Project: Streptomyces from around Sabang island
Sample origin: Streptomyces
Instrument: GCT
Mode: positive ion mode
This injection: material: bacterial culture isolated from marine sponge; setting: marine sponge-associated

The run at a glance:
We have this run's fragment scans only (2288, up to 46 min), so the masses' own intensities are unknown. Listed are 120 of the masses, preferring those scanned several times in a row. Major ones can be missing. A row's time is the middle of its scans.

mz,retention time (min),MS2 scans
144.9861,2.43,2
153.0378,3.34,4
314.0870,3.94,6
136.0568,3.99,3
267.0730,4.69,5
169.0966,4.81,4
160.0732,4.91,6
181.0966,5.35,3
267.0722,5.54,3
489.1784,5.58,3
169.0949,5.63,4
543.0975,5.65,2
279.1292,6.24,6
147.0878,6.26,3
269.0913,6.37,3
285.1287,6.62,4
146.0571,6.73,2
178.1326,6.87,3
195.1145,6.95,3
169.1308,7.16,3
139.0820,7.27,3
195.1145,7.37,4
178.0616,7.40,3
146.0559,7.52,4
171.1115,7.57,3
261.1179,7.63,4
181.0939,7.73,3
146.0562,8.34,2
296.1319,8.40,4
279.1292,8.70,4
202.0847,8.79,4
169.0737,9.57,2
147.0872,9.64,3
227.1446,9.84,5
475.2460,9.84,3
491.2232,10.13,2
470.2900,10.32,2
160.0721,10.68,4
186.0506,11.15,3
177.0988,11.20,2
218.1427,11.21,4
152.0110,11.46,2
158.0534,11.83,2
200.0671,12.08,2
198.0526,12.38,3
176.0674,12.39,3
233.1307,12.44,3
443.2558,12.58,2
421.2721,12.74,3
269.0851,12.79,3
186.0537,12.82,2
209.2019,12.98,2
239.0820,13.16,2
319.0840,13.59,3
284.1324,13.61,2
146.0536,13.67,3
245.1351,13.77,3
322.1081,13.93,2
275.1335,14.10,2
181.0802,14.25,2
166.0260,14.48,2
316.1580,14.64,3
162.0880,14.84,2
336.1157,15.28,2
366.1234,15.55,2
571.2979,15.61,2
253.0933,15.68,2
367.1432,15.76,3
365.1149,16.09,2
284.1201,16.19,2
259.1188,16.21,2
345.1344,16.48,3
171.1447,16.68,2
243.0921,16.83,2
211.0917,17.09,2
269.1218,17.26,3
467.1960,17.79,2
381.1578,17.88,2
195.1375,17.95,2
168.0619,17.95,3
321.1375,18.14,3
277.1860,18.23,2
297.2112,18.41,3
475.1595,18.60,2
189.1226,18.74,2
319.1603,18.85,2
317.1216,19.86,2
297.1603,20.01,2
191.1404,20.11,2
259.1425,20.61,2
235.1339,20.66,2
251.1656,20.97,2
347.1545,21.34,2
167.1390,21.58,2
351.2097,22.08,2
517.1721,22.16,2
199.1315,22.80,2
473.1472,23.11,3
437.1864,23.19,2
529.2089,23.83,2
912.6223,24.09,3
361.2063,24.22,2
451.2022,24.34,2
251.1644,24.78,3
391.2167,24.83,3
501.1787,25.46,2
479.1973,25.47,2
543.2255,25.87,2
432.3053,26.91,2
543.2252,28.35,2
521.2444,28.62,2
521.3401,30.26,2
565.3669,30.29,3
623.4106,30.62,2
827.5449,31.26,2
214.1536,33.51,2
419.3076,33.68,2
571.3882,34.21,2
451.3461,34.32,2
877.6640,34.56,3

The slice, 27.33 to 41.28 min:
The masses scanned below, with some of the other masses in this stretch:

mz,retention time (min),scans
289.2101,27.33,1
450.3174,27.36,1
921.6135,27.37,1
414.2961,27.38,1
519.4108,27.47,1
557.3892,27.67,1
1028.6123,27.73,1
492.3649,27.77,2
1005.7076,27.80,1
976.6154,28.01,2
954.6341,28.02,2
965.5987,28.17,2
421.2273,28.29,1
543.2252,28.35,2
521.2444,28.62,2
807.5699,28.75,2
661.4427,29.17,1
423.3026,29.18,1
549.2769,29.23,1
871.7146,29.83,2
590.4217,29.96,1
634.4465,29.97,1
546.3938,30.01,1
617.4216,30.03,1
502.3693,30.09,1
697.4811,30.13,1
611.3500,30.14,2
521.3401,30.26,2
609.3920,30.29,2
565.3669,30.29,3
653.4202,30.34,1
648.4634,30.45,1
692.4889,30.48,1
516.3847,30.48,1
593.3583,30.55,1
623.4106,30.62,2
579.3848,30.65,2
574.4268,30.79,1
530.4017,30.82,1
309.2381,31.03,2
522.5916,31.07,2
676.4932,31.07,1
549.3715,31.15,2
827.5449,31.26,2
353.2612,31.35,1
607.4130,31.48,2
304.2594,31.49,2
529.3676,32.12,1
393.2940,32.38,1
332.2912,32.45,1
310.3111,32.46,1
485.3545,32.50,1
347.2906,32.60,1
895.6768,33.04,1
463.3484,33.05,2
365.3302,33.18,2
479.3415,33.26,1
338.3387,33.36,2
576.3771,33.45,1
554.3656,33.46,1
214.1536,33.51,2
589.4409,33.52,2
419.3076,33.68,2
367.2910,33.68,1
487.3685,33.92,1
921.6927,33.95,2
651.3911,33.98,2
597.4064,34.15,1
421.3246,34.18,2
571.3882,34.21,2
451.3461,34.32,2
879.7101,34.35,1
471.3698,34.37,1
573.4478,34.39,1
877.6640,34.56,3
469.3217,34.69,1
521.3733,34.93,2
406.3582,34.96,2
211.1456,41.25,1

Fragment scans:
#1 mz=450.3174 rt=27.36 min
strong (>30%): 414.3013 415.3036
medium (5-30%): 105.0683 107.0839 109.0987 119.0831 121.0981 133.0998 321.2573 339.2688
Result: [M+H]+ of C26H43NO5; best candidate, uncertain: glycodeoxycholic acid, CC(CCC(=O)NCC(=O)O)C1CCC2C3CCC4CC(O)CCC4(C)C3CC(O)C12C. Class: Steroids and steroid derivatives.
Structure candidates for C26H43NO5 [M+H]+, most likely first:
  glycodeoxycholic acid, CC(CCC(=O)NCC(=O)O)C1CCC2C3CCC4CC(O)CCC4(C)C3CC(O)C12C 0.70
  Glycoursodeoxycholic acid, CC(CCC(=O)NCC(=O)O)C1CCC2C3C(O)CC4CC(O)CCC4(C)C3CCC12C 0.05
  none of these 0.25
Peak assignments:
  m/z 105.0683 C8H9+
  m/z 133.0998 C10H13+
  m/z 321.2573 C24H33+
  m/z 339.2688 C24H35O+
  m/z 414.3013 C26H40NO3+

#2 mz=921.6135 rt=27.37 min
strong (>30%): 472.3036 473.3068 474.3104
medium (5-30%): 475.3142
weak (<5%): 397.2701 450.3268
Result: Elutes with scan 1, and together they fit one molecule, C26H43NO5, as [M+H]+ there and [2M+Na]+ here. The ion is then C52H86N2NaO10+.

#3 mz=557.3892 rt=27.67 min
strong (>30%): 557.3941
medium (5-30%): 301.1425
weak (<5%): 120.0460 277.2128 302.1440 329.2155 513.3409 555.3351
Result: Ion C31H54N2NaO5+, likely [M+Na]+ of C31H54N2O5; structure open. Class: Steroids and steroid derivatives. Another ion of the same compound would help confirm this.
Peak assignments:
  m/z 120.0460 C7H6NO+
  m/z 329.2155 C21H29O3+
  m/z 557.3941 C31H54N2NaO5+ precursor

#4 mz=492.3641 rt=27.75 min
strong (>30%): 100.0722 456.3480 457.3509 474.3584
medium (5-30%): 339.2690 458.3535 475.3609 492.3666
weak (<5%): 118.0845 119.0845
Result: Ion C29H50NO5+, likely [M+H]+ of C29H49NO5; structure open.
Structure candidates for C29H49NO5 [M+H]+, most likely first:
  CC(CCC(=O)NCCCCC(=O)O)C1CCC2C3CC(O)C4CC(O)CCC4(C)C3CCC12C (in silico) 0.06
  Val-UDCA, CC(C)C(NC(=O)CCC(C)C1CCC2C3C(O)CC4CC(O)CCC4(C)C3CCC12C)C(=O)O 0.04
  none of these 0.90
Peak assignments:
  m/z 456.3480 C29H46NO3+
  m/z 474.3584 C29H48NO4+
  m/z 492.3666 C29H50NO5+ precursor

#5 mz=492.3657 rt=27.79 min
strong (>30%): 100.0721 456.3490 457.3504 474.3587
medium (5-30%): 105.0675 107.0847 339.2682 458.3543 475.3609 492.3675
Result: Ion C29H50NO5+, likely [M+H]+ of C29H49NO5; structure open. Class: Steroids and steroid derivatives.
Structure candidates for C29H49NO5 [M+H]+, most likely first:
  CC(CCC(=O)NCCCCC(=O)O)C1CCC2C3CC(O)C4CC(O)CCC4(C)C3CCC12C (in silico) 0.06
  Val-UDCA, CC(C)C(NC(=O)CCC(C)C1CCC2C3C(O)CC4CC(O)CCC4(C)C3CCC12C)C(=O)O 0.04
  none of these 0.90
Peak assignments:
  m/z 107.0847 C8H11+
  m/z 456.3490 C29H46NO3+
  m/z 474.3587 C29H48NO4+
  m/z 492.3675 C29H50NO5+ precursor

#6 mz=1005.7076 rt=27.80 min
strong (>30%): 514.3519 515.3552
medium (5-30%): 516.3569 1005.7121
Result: Comes out with scan 4, and the two masses fit one molecule, C29H49NO5, as [M+H]+ there and [2M+Na]+ here. So this ion is probably C58H98N2NaO10+.

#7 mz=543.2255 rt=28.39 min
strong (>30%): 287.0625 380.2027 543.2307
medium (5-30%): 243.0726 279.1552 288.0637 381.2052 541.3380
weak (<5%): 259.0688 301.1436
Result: [M+Na]+ of C26H36N2O9; a weak lead is Antimycin A3, CCCCC1C(=O)OC(C)C(NC(=O)c2cccc(NC=O)c2O)C(=O)OC(C)C1OC(=O)CC(C)C or something close to it.
Structure candidates for C26H36N2O9 [M+Na]+, most likely first:
  Antimycin A3, CCCCC1C(=O)OC(C)C(NC(=O)c2cccc(NC=O)c2O)C(=O)OC(C)C1OC(=O)CC(C)C 0.26
  CCCCCC1C(=O)OC(C)C(NC(=O)c2cccc(NC=O)c2O)C(=O)OC(C)C1C(=O)OC(C)C 0.08
  none of these 0.66
Peak assignments:
  m/z 259.0688 C11H12N2NaO4+
  m/z 543.2307 C26H36N2NaO9+ precursor

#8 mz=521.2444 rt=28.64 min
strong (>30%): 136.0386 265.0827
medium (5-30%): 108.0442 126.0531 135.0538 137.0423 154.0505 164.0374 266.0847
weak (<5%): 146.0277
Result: [M+H]+ of C26H36N2O9: Antimycin A3, CCCCC1C(=O)OC(C)C(NC(=O)c2cccc(NC=O)c2O)C(=O)OC(C)C1OC(=O)CC(C)C, or an isomer much like it. Class: Benzene and substituted derivatives.
Structure candidates for C26H36N2O9 [M+H]+, most likely first:
  Antimycin A3, CCCCC1C(=O)OC(C)C(NC(=O)c2cccc(NC=O)c2O)C(=O)OC(C)C1OC(=O)CC(C)C 0.27
  Antimycin A3a 2'R-epimer, CCCCC1C(=O)OC(C)C(NC(=O)c2cccc(NC=O)c2O)C(=O)OC(C)C1OC(=O)C(C)CC 0.05
  none of these 0.68
Peak assignments:
  m/z 108.0442 C6H6NO+
  m/z 136.0386 C7H6NO2+
  m/z 154.0505 C7H8NO3+
  m/z 265.0827 C12H13N2O5+

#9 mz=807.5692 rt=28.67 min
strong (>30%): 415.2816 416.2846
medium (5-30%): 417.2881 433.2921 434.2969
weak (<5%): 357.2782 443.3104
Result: Ion formula C48H80NaO8+; adduct and structure open. Class: Steroids and steroid derivatives.

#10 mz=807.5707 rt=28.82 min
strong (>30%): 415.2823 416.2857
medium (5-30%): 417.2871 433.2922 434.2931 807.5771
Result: Best ion formula, uncertain: C48H80NaO8+. This scan alone may not settle the call.

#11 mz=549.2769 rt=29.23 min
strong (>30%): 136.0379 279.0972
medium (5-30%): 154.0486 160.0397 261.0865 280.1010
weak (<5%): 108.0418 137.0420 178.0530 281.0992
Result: Best ion formula, uncertain: C28H41N2O9+.
Peak assignments:
  m/z 136.0379 C7H6NO2+
  m/z 154.0486 C7H8NO3+
  m/z 160.0397 C9H6NO2+
  m/z 261.0865 C13H13N2O4+
  m/z 279.0972 C13H15N2O5+

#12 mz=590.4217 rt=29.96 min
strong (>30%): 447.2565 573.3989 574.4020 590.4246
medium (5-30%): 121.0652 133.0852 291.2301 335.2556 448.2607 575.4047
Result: Best ion formula, uncertain: C31H60NO9+.
Peak assignments:
  m/z 121.0652 C8H9O+
  m/z 291.2301 C19H31O2+
  m/z 447.2565 C22H39O9+
  m/z 573.3989 C31H57O9+
  m/z 590.4246 C31H60NO9+ precursor

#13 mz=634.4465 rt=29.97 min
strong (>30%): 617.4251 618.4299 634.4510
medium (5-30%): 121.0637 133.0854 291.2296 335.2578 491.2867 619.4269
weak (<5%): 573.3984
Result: Ion formula C33H64NO10+; adduct and structure open.
Peak assignments:
  m/z 121.0637 C8H9O+
  m/z 133.0854 C6H13O3+
  m/z 291.2296 C19H31O2+
  m/z 335.2578 C21H35O3+
  m/z 491.2867 C24H43O10+
  m/z 573.3984 C31H57O9+
  m/z 617.4251 C33H61O10+
  m/z 634.4510 C33H64NO10+ precursor

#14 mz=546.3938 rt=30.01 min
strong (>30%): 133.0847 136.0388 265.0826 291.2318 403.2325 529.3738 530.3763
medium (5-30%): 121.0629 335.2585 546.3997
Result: Ion formula C29H56NO8+; adduct and structure open.
Peak assignments:
  m/z 291.2318 C19H31O2+
  m/z 403.2325 C20H35O8+
  m/z 529.3738 C29H53O8+
  m/z 546.3997 C29H56NO8+ precursor

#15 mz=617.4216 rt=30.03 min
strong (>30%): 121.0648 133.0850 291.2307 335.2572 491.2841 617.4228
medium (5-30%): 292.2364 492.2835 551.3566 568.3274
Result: Ion C33H61O10+, likely [M+H]+ of C33H60O10; structure open.
Structure candidates for C33H60O10 [M+H]+, most likely first:
  Nonoxynol-9, CCCCCCCCCc1ccc(OCCOCCOCCOCCOCCOCCOCCOCCOCCO)cc1 0.22
  CCC(C)CC(C)(CC)c1ccc(OCCOCCOCCOCCOCCOCCOCCOCCOCCO)cc1 0.05
  CCCCCCCCCc1ccccc1OCCOCCOCCOCCOCCOCCOCCOCCOCCO 0.05
  CCC(C)CCC(CC)c1ccc(OCCOCCOCCOCCOCCOCCOCCOCCOCCO)cc1 0.03
  CCCCCCC(C)(C)c1ccc(OCCOCCOCCOCCOCCOCCOCCOCCOCCO)cc1 0.03
  none of these 0.62
Peak assignments:
  m/z 121.0648 C8H9O+
  m/z 133.0850 C6H13O3+
  m/z 291.2307 C19H31O2+
  m/z 335.2572 C21H35O3+
  m/z 491.2841 C24H43O10+
  m/z 551.3566 C31H51O8+
  m/z 617.4228 C33H61O10+ precursor

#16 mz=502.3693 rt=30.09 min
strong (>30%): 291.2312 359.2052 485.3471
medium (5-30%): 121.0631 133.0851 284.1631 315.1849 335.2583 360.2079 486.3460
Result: Ion C27H52NO7+, likely [M+NH4]+ of C27H48O7; structure open.
Structure candidates for C27H48O7 [M+NH4]+, most likely first:
  CCCCCCC(C)(C)c1ccc(OCCOCCOCCOCCOCCOCCO)cc1 0.16
  CCCCCCCCCc1ccc(OCCOCCOCCOCCOCCOCCO)cc1 0.04
  none of these 0.80
Peak assignments:
  m/z 315.1849 C16H27O6+
  m/z 359.2052 C18H31O7+
  m/z 485.3471 C27H49O7+
  m/z 486.3460 C26H48NO7+

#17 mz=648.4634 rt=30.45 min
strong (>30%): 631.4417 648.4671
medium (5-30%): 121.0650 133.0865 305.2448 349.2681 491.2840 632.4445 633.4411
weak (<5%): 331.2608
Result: Ion formula C34H66NO10+; adduct and structure open.
Peak assignments:
  m/z 121.0650 C8H9O+
  m/z 305.2448 C20H33O2+
  m/z 331.2608 C22H35O2+
  m/z 491.2840 C24H43O10+
  m/z 631.4417 C34H63O10+
  m/z 648.4671 C34H66NO10+ precursor

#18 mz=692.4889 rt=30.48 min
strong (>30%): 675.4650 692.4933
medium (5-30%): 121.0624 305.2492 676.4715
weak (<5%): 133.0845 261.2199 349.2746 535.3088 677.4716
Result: Best ion formula, uncertain: C36H70NO11+.
Peak assignments:
  m/z 133.0845 C6H13O3+
  m/z 261.2199 C18H29O+
  m/z 305.2492 C20H33O2+
  m/z 349.2746 C22H37O3+
  m/z 535.3088 C26H47O11+
  m/z 675.4650 C36H67O11+
  m/z 676.4715 C35H66NO11+
  m/z 692.4933 C36H70NO11+ precursor

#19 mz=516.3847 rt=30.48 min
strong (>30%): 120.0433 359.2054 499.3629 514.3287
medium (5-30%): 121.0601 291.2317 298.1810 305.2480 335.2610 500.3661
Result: Ion formula C28H54NO7+; adduct and structure open.
Peak assignments:
  m/z 359.2054 C18H31O7+
  m/z 499.3629 C28H51O7+

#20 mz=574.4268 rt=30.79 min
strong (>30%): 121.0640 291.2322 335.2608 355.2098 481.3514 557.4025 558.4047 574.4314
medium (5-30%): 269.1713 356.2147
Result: Best ion formula, uncertain: C31H60NO8+.

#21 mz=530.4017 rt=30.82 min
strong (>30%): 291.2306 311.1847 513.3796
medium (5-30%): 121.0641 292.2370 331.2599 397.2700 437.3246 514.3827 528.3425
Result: Best ion formula, uncertain: C29H56NO7+.
Peak assignments:
  m/z 121.0641 C8H9O+
  m/z 291.2306 C19H31O2+
  m/z 437.3246 C26H45O5+
  m/z 513.3796 C29H53O7+

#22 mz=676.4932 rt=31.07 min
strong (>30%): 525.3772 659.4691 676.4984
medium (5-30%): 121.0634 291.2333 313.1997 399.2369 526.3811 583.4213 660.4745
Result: Best ion formula, uncertain: C36H70NO10+.

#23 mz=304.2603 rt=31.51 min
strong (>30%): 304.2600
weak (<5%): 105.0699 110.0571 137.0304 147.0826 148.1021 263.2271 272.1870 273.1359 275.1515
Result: Best ion formula, uncertain: C18H35NNaO+. Another ion of the same compound would help confirm this.

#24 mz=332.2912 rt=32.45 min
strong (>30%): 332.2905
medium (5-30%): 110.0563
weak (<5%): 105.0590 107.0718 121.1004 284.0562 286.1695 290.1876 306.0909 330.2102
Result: A weak lead: FA 20:1 amide, C20H39NO, [M+Na]+. Another ion of the same compound would help confirm this.
Peak assignments:
  m/z 110.0563 C4H9NNaO+
  m/z 332.2905 C20H39NNaO+ precursor

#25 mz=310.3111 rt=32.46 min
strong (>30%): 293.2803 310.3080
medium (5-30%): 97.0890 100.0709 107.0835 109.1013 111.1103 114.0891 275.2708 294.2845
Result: Elutes with scan 24, and together they fit one molecule, C20H39NO, as [M+Na]+ there and [M+H]+ here. That would make the ion C20H40NO+.

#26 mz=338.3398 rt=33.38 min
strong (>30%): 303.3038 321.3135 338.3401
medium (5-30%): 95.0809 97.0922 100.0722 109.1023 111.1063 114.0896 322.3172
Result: A weak lead: FA 22:1 amide, C22H43NO, [M+H]+.
Peak assignments:
  m/z 109.1023 C8H13+
  m/z 303.3038 C22H39+
  m/z 321.3135 C22H41O+
  m/z 338.3401 C22H44NO+ precursor

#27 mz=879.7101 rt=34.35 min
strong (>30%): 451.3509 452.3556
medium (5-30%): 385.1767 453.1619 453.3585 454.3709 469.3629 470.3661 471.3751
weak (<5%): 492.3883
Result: Best ion formula, uncertain: C58H96NaO4+. Some main peaks are unassigned, so the spectrum may be mixed.

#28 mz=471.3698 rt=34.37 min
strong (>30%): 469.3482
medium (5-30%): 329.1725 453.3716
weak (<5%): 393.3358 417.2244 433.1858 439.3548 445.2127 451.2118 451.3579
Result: Best ion formula, uncertain: C27H51O6+.

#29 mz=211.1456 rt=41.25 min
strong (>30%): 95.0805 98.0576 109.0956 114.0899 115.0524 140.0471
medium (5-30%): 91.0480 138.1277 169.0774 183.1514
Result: [M+H]+ of C11H18N2O2; a weak lead is Cyclo(proline-leucine), CC(C)CC1NC(=O)C2CCCN2C1=O or something close to it.

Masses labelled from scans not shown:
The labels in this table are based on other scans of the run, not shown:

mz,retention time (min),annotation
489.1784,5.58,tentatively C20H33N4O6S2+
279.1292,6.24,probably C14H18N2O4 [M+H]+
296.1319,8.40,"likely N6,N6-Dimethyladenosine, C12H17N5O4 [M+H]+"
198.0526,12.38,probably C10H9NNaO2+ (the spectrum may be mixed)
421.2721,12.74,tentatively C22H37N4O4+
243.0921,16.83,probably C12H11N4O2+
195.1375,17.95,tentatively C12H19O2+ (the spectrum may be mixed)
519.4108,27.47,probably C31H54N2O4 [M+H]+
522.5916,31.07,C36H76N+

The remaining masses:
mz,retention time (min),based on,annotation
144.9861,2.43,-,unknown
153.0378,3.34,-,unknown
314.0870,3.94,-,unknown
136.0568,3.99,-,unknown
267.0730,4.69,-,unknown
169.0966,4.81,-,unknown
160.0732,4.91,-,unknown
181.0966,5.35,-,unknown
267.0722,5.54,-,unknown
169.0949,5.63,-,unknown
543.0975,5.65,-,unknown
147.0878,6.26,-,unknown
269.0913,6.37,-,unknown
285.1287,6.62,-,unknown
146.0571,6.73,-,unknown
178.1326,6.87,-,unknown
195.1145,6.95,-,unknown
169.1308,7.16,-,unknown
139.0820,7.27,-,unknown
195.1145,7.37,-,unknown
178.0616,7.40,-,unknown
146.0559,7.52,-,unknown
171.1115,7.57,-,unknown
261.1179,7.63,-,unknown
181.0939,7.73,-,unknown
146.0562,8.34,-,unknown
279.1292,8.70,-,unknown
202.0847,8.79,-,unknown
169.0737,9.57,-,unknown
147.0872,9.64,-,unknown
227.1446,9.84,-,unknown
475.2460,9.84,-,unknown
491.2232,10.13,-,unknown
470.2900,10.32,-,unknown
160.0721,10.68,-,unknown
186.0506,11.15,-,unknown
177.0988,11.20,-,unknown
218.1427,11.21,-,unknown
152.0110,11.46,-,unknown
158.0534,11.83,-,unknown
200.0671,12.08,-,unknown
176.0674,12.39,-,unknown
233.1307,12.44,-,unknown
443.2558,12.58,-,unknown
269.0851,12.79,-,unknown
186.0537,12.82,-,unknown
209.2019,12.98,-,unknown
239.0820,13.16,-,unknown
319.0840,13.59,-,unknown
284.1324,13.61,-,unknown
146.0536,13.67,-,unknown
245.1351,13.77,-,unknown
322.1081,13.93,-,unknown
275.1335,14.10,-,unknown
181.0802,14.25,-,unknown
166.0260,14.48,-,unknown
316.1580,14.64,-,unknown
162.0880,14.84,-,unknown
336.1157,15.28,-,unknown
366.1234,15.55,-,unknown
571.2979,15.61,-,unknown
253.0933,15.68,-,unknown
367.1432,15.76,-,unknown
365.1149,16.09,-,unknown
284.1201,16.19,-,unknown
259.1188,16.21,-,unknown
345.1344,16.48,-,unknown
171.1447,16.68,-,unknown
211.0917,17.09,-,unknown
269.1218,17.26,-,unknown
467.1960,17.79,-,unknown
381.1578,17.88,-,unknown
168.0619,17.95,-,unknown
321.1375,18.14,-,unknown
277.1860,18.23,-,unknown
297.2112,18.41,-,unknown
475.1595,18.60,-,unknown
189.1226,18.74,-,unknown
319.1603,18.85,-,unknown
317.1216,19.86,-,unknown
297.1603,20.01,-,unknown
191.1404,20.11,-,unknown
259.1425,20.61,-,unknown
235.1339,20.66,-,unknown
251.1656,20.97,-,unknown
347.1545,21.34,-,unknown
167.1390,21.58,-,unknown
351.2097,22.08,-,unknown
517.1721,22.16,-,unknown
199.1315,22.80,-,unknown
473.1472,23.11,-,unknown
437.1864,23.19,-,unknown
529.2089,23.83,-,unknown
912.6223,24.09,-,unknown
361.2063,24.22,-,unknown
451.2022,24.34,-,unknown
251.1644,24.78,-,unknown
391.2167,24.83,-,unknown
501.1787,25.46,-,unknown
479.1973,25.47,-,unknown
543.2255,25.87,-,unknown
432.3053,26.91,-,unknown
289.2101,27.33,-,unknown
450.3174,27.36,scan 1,"tentatively glycodeoxycholic acid, C26H43NO5 [M+H]+"
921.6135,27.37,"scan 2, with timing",probably [2M+Na]+ of the molecule that gives 450.3174 (tentatively glycodeoxycholic acid)
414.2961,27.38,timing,probably [M+H-2H2O]+ of the molecule that gives 450.3174 (tentatively glycodeoxycholic acid)
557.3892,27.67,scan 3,probably C31H54N2O5 [M+Na]+
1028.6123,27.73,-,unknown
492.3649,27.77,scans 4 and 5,probably C29H49NO5 [M+H]+
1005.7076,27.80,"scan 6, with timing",probably [2M+Na]+ of the molecule that gives 492.3649 (C29H49NO5)
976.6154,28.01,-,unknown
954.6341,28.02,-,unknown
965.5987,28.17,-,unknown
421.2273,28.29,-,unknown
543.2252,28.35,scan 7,"tentatively Antimycin A3 or an isomer, C26H36N2O9 [M+Na]+"
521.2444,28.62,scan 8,"Antimycin A3 or an isomer, C26H36N2O9 [M+H]+"
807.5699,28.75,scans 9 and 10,C48H80NaO8+
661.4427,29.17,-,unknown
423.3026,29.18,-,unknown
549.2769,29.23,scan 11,tentatively C28H41N2O9+
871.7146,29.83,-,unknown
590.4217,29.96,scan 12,tentatively C31H60NO9+
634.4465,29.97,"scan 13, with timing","probably [M+NH4]+ of the molecule that gives 617.4216 (C33H60O10), in a PEG-type series, so probably a contaminant"
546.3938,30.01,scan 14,C29H56NO8+
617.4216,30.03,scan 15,"probably C33H60O10 [M+H]+, in a PEG-type series, so probably a contaminant"
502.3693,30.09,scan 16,probably C27H48O7 [M+NH4]+
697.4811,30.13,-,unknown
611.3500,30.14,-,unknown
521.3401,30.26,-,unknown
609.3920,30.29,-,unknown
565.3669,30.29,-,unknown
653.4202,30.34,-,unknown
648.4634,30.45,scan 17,C34H66NO10+
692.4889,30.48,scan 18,tentatively C36H70NO11+
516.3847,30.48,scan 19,C28H54NO7+
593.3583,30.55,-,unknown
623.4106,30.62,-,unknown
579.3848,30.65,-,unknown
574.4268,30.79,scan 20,tentatively C31H60NO8+
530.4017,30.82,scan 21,tentatively C29H56NO7+
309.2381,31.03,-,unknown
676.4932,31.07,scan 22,tentatively C36H70NO10+
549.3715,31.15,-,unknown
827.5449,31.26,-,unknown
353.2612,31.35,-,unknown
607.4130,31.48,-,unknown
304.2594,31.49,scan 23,tentatively C18H35NNaO+
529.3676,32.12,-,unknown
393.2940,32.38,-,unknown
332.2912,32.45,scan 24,"tentatively FA 20:1 amide, C20H39NO [M+Na]+, usually a lab contaminant"
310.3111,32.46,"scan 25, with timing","probably [M+H]+ of the molecule that gives 332.2912 (tentatively FA 20:1 amide), usually a lab contaminant"
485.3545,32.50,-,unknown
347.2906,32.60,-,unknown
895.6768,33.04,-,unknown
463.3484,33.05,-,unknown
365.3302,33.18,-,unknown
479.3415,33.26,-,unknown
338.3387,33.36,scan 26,"tentatively FA 22:1 amide, C22H43NO [M+H]+, usually a lab contaminant"
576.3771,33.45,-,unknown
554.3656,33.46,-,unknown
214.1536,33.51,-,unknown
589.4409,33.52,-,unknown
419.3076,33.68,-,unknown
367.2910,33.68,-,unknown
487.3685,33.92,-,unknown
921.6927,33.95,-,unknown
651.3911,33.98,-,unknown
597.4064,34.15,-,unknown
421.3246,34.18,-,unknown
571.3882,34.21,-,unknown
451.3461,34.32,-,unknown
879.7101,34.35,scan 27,tentatively C58H96NaO4+ (the spectrum may be mixed)
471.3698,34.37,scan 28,tentatively C27H51O6+
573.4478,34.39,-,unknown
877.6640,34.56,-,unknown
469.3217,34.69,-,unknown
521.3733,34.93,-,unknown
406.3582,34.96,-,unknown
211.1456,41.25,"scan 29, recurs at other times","tentatively Cyclo(proline-leucine) or an isomer, C11H18N2O2 [M+H]+ (perhaps background, or a peak's tail)"

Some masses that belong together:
- At 27.36 min, 3 masses probably come from one molecule, tentatively glycodeoxycholic acid (C26H43NO5): 450.3174 [M+H]+, 414.2961 [M+H-2H2O]+ and 921.6135 [2M+Na]+.
- At 27.77 min, 2 masses probably come from one molecule, C29H49NO5: 492.3649 [M+H]+ and 1005.7076 [2M+Na]+.
- At 30.03 min, 2 masses probably come from one molecule, C33H60O10, in a PEG-type series, so probably a contaminant: 617.4216 [M+H]+ and 634.4465 [M+NH4]+.
- At 32.45 min, 2 masses probably come from one molecule, tentatively FA 20:1 amide (C20H39NO), usually a lab contaminant: 332.2912 [M+Na]+ and 310.3111 [M+H]+.